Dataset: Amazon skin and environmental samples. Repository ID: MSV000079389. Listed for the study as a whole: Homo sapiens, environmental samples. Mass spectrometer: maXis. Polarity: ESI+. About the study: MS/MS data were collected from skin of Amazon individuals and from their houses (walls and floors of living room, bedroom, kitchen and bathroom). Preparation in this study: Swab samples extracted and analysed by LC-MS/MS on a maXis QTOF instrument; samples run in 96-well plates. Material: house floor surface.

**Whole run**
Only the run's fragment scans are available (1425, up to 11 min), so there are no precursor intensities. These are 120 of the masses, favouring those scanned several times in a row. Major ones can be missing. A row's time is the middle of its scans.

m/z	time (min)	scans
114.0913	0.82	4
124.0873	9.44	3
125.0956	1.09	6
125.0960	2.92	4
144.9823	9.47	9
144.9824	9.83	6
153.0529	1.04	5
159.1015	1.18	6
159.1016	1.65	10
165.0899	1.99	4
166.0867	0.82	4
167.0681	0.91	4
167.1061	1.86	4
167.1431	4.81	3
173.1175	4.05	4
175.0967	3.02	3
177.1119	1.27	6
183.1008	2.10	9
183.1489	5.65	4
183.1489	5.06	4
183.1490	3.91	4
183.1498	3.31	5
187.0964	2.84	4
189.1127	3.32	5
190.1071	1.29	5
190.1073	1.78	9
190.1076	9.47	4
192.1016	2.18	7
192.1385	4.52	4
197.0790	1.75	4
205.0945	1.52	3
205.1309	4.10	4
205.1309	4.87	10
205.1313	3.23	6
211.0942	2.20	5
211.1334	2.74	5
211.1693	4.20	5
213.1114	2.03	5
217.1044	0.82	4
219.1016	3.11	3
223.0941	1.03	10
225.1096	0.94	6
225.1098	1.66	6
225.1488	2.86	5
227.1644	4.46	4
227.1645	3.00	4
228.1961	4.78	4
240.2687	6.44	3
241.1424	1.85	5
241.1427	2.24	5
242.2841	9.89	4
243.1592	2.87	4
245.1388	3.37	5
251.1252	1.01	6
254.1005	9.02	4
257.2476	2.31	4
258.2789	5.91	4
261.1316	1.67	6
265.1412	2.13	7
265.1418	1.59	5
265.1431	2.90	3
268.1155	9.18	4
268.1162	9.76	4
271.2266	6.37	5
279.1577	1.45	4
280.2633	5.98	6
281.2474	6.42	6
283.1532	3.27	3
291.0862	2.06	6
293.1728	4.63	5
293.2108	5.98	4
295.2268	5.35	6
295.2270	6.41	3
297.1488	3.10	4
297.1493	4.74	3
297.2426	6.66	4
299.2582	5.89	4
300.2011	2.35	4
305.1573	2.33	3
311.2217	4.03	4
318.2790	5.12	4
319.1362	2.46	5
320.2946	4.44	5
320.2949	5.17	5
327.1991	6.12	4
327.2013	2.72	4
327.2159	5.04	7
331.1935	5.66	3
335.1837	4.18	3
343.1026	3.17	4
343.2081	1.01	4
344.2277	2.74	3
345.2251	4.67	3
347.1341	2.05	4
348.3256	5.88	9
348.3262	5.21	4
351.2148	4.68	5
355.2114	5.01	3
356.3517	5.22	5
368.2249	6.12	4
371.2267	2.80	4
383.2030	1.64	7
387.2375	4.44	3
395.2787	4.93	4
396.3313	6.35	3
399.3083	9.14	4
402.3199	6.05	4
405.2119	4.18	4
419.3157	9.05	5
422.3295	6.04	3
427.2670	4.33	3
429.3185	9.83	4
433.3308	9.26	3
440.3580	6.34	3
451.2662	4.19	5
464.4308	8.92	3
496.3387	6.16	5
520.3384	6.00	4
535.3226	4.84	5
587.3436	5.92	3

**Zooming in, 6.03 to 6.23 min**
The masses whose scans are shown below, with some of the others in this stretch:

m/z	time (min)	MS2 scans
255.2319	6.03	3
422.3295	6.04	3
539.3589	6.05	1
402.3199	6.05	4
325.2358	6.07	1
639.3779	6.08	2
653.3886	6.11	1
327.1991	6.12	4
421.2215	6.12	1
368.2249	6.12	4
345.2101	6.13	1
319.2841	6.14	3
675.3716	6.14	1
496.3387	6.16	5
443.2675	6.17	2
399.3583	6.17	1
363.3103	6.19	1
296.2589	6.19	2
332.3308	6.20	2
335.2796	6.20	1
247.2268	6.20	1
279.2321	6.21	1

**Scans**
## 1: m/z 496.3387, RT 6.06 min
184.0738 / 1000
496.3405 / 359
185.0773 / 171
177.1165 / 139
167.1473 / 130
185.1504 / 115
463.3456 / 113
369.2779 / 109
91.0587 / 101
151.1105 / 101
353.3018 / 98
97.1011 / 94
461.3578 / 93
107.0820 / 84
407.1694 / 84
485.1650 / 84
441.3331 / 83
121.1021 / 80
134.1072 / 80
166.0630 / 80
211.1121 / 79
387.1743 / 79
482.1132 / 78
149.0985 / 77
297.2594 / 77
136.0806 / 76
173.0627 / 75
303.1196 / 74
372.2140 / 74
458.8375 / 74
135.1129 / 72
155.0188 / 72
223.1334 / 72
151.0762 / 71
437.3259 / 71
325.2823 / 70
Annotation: Composition C24H51NO7P+; not identified further. Estimated probability 0.94. Likely class: Glycerophospholipids. A better scan would help confirm this.
Fragment ions:
m/z 496.3405 C24H51NO7P+ (precursor)
m/z 441.3331 C22H50O6P+ loss of C2HNO
m/z 372.2140 C15H35NO7P+
m/z 369.2779 C18H42O5P+
m/z 297.2594 C22H33+
m/z 223.1334 C13H19O3+
m/z 211.1121 C15H15O+
m/z 184.0738 C5H15NO4P+
m/z 166.0630 C5H13NO3P+
m/z 151.0762 C9H11O2+
m/z 121.1021 C9H13+
m/z 97.1011 C7H13+

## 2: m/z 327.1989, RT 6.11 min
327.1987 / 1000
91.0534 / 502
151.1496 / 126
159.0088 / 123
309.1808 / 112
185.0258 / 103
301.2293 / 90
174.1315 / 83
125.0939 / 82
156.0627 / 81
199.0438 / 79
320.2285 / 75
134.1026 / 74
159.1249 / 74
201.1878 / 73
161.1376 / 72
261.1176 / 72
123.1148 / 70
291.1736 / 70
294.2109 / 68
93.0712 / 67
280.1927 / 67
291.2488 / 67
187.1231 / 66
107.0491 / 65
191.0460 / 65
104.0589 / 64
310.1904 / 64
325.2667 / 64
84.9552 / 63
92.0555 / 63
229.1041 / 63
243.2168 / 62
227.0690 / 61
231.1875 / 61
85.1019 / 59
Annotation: Tentative composition C18H31O3S+. May be an in-source fragment.

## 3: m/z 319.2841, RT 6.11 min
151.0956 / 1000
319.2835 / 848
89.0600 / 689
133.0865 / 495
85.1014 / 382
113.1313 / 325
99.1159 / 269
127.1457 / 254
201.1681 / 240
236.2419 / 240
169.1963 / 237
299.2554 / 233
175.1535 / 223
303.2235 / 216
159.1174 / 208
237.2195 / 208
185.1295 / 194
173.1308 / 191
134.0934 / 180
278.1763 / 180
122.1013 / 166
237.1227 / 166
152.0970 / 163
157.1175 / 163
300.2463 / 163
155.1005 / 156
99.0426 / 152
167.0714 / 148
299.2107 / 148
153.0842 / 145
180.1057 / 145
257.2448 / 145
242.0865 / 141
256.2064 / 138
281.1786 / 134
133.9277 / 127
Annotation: Tentatively Triethylene Glycol Monododecyl Ether, CCCCCCCCCCCCOCCOCCOCCO or a related isomer (C18H38O4, [M+H]+).

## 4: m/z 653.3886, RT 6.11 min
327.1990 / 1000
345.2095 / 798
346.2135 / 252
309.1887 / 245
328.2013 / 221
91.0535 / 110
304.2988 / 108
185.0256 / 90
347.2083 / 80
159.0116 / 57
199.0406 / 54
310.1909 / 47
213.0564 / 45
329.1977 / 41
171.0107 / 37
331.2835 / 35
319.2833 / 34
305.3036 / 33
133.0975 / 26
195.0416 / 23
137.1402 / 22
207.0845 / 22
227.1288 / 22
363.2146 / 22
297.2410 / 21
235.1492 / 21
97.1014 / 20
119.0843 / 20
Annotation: Composition C36H61O6S2+; not identified further. Estimated probability 0.95. Likely class: Benzene and substituted derivatives.
Fragment ions:
m/z 347.2083 C18H35O2S2+
m/z 345.2095 C18H33O4S+
m/z 327.1990 C18H31O3S+
m/z 309.1887 C18H29O2S+
m/z 185.0256 C8H9O3S+
m/z 159.0116 C6H7O3S+
m/z 91.0535 C7H7+

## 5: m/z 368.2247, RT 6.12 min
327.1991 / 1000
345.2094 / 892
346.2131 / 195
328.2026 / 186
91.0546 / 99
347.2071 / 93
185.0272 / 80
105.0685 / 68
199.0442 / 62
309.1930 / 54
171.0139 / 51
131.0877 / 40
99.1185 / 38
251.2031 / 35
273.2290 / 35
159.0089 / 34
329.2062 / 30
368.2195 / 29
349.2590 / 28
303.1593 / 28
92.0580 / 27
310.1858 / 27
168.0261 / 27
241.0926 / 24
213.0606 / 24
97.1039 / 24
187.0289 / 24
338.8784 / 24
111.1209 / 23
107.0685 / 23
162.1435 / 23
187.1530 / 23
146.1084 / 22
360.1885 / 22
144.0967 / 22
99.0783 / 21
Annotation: Tentative composition C20H34NO3S+. Another ion of the same compound would help confirm this. Some main peaks are unassigned, so the spectrum may be mixed.

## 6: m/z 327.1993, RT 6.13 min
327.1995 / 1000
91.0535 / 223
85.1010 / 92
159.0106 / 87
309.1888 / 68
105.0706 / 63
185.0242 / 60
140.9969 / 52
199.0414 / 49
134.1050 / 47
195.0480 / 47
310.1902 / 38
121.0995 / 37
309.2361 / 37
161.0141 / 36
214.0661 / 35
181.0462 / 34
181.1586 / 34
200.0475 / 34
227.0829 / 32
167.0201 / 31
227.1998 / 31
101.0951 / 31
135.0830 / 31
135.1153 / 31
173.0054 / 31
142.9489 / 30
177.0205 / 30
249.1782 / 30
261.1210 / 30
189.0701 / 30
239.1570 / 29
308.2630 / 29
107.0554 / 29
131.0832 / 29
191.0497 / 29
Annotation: Composition C18H31O3S+; not identified further. May be an in-source fragment.

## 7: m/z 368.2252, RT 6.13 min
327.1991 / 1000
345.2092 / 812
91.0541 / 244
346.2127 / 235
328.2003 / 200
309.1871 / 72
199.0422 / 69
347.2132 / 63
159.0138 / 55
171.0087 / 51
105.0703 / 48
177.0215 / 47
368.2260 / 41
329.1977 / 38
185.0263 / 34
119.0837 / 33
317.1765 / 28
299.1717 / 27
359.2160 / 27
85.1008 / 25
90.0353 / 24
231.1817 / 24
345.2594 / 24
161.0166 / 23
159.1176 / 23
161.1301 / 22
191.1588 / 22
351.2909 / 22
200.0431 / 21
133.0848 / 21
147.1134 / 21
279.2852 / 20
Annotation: Tentative composition C20H34NO3S+. Another ion of the same compound would help confirm this. Some main peaks are unassigned, so the spectrum may be mixed.

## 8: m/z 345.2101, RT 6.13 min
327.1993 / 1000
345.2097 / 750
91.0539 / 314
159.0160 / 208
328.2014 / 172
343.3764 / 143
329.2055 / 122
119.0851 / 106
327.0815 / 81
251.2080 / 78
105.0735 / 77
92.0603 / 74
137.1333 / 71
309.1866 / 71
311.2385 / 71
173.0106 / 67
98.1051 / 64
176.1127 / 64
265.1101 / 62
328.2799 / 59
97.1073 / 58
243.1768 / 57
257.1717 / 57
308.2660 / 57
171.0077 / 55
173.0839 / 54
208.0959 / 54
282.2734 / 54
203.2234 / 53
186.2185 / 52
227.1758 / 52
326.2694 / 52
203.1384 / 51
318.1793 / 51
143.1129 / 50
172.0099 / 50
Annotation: Composition C18H33O4S+; not identified further. May be an in-source fragment. Estimated probability 0.91.
Fragment ions:
m/z 345.2097 C18H33O4S+ (precursor)
m/z 327.1993 C18H31O3S+ loss of H2O
m/z 309.1866 C18H29O2S+ loss of 2 H2O
m/z 243.1768 C14H27OS+
m/z 137.1333 C10H17+
m/z 119.0851 C9H11+
m/z 105.0735 C5H13S+
m/z 91.0539 C7H7+

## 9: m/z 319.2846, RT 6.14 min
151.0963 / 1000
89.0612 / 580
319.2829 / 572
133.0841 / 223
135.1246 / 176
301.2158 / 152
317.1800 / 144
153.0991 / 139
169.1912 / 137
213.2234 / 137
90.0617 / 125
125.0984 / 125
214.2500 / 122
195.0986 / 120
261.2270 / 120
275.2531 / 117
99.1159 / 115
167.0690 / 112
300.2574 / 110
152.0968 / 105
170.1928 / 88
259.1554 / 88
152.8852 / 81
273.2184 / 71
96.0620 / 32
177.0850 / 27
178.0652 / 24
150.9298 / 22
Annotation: Tentatively Triethylene Glycol Monododecyl Ether, CCCCCCCCCCCCOCCOCCOCCO or a related isomer (C18H38O4, [M+H]+).

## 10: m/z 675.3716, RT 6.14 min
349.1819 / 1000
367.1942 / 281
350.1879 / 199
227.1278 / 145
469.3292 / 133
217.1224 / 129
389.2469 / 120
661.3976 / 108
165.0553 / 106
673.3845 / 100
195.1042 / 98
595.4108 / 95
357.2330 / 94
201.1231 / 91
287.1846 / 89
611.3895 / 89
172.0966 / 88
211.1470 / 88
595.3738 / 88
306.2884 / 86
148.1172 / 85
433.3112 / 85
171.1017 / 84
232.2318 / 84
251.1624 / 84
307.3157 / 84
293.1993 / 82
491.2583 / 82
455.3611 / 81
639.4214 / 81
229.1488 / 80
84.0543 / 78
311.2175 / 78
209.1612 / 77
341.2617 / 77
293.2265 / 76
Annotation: Composition C36H60NaO6S2+; not identified further. Another ion of the same compound would help confirm this. Estimated probability 0.91.
Fragment ions:
m/z 367.1942 C20H31O4S+
m/z 311.2175 C16H32NaO4+
m/z 251.1624 C13H24NaO3+
m/z 227.1278 C12H19O4+
m/z 217.1224 C14H17O2+
m/z 195.1042 C8H19O3S+
m/z 171.1017 C9H15O3+
m/z 165.0553 C9H9O3+

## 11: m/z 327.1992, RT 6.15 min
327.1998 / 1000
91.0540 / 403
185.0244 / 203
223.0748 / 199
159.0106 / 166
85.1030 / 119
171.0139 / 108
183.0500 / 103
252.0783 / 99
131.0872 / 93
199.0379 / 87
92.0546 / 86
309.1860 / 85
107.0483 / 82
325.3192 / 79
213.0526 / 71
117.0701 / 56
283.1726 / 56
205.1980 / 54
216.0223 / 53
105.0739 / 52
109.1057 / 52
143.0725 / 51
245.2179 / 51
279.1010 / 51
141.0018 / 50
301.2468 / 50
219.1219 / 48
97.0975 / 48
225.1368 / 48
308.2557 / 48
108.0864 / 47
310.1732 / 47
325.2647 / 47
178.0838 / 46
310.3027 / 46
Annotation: Tentative composition C18H31O3S+. May be an in-source fragment.

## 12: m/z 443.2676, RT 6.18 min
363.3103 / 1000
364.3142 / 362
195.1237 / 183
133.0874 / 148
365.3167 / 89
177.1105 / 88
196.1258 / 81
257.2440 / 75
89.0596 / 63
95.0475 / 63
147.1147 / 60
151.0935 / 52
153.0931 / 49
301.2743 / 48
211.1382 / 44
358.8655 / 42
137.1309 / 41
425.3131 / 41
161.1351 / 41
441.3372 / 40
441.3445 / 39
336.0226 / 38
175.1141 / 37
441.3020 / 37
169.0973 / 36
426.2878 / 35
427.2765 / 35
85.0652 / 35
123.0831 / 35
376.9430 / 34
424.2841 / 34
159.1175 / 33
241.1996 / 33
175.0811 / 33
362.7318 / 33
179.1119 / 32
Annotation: Precursor loses SO3 to 363.3103. Low-mass fragments fit 89.0596 C4H9O2+. Formula: undetermined. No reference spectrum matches.

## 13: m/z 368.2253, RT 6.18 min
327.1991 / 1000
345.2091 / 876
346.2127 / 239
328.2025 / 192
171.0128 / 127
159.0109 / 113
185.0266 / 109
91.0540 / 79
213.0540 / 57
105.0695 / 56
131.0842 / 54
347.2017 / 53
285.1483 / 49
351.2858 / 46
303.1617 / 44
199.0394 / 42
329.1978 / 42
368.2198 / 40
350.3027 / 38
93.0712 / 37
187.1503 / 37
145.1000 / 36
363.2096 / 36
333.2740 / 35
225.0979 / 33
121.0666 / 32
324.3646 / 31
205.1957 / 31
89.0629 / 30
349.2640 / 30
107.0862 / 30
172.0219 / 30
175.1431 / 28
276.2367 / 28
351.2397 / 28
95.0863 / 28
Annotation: Tentative composition C20H34NO3S+. Another ion of the same compound would help confirm this.

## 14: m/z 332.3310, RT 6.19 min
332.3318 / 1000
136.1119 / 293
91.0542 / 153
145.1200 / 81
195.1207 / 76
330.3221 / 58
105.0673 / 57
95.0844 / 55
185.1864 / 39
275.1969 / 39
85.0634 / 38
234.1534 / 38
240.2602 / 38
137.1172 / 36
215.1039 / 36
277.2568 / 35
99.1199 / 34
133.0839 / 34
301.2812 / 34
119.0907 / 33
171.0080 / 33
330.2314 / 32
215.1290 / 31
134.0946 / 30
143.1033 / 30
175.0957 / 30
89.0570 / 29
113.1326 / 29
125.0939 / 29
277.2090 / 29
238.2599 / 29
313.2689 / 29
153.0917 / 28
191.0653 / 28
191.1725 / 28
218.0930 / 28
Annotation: Tentative composition C23H42N+.

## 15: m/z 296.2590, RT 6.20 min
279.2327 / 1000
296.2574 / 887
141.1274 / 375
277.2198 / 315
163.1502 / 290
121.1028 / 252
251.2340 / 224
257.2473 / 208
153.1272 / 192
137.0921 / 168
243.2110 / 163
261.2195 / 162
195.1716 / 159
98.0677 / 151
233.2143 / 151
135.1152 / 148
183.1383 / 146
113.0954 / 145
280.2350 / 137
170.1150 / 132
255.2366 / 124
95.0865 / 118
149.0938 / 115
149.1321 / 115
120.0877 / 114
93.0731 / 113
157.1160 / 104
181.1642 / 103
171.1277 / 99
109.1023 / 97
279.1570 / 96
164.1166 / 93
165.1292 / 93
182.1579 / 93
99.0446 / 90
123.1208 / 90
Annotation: Composition C18H34NO2+; not identified further.

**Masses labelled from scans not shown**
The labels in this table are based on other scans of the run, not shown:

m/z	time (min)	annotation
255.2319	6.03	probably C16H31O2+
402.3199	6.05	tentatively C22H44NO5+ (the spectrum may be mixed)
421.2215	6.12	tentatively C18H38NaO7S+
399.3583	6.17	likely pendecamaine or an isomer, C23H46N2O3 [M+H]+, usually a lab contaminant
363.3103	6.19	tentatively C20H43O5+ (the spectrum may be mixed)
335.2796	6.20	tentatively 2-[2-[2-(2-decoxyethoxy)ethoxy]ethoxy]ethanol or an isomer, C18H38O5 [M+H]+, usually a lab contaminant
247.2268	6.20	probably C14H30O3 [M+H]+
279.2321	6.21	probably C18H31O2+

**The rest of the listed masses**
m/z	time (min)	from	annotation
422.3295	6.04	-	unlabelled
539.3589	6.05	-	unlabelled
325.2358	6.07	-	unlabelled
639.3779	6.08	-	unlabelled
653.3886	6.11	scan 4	C36H61O6S2+
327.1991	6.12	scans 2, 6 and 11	tentatively C18H31O3S+
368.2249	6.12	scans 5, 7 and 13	tentatively C20H34NO3S+ (the spectrum may be mixed)
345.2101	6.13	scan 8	probably C18H33O4S+
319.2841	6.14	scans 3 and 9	tentatively Triethylene Glycol Monododecyl Ether or an isomer, C18H38O4 [M+H]+, usually a lab contaminant
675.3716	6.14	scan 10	probably C36H60NaO6S2+
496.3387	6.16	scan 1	probably C24H51NO7P+
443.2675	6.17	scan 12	unlabelled
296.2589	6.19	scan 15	probably C18H34NO2+
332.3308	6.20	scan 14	tentatively C23H42N+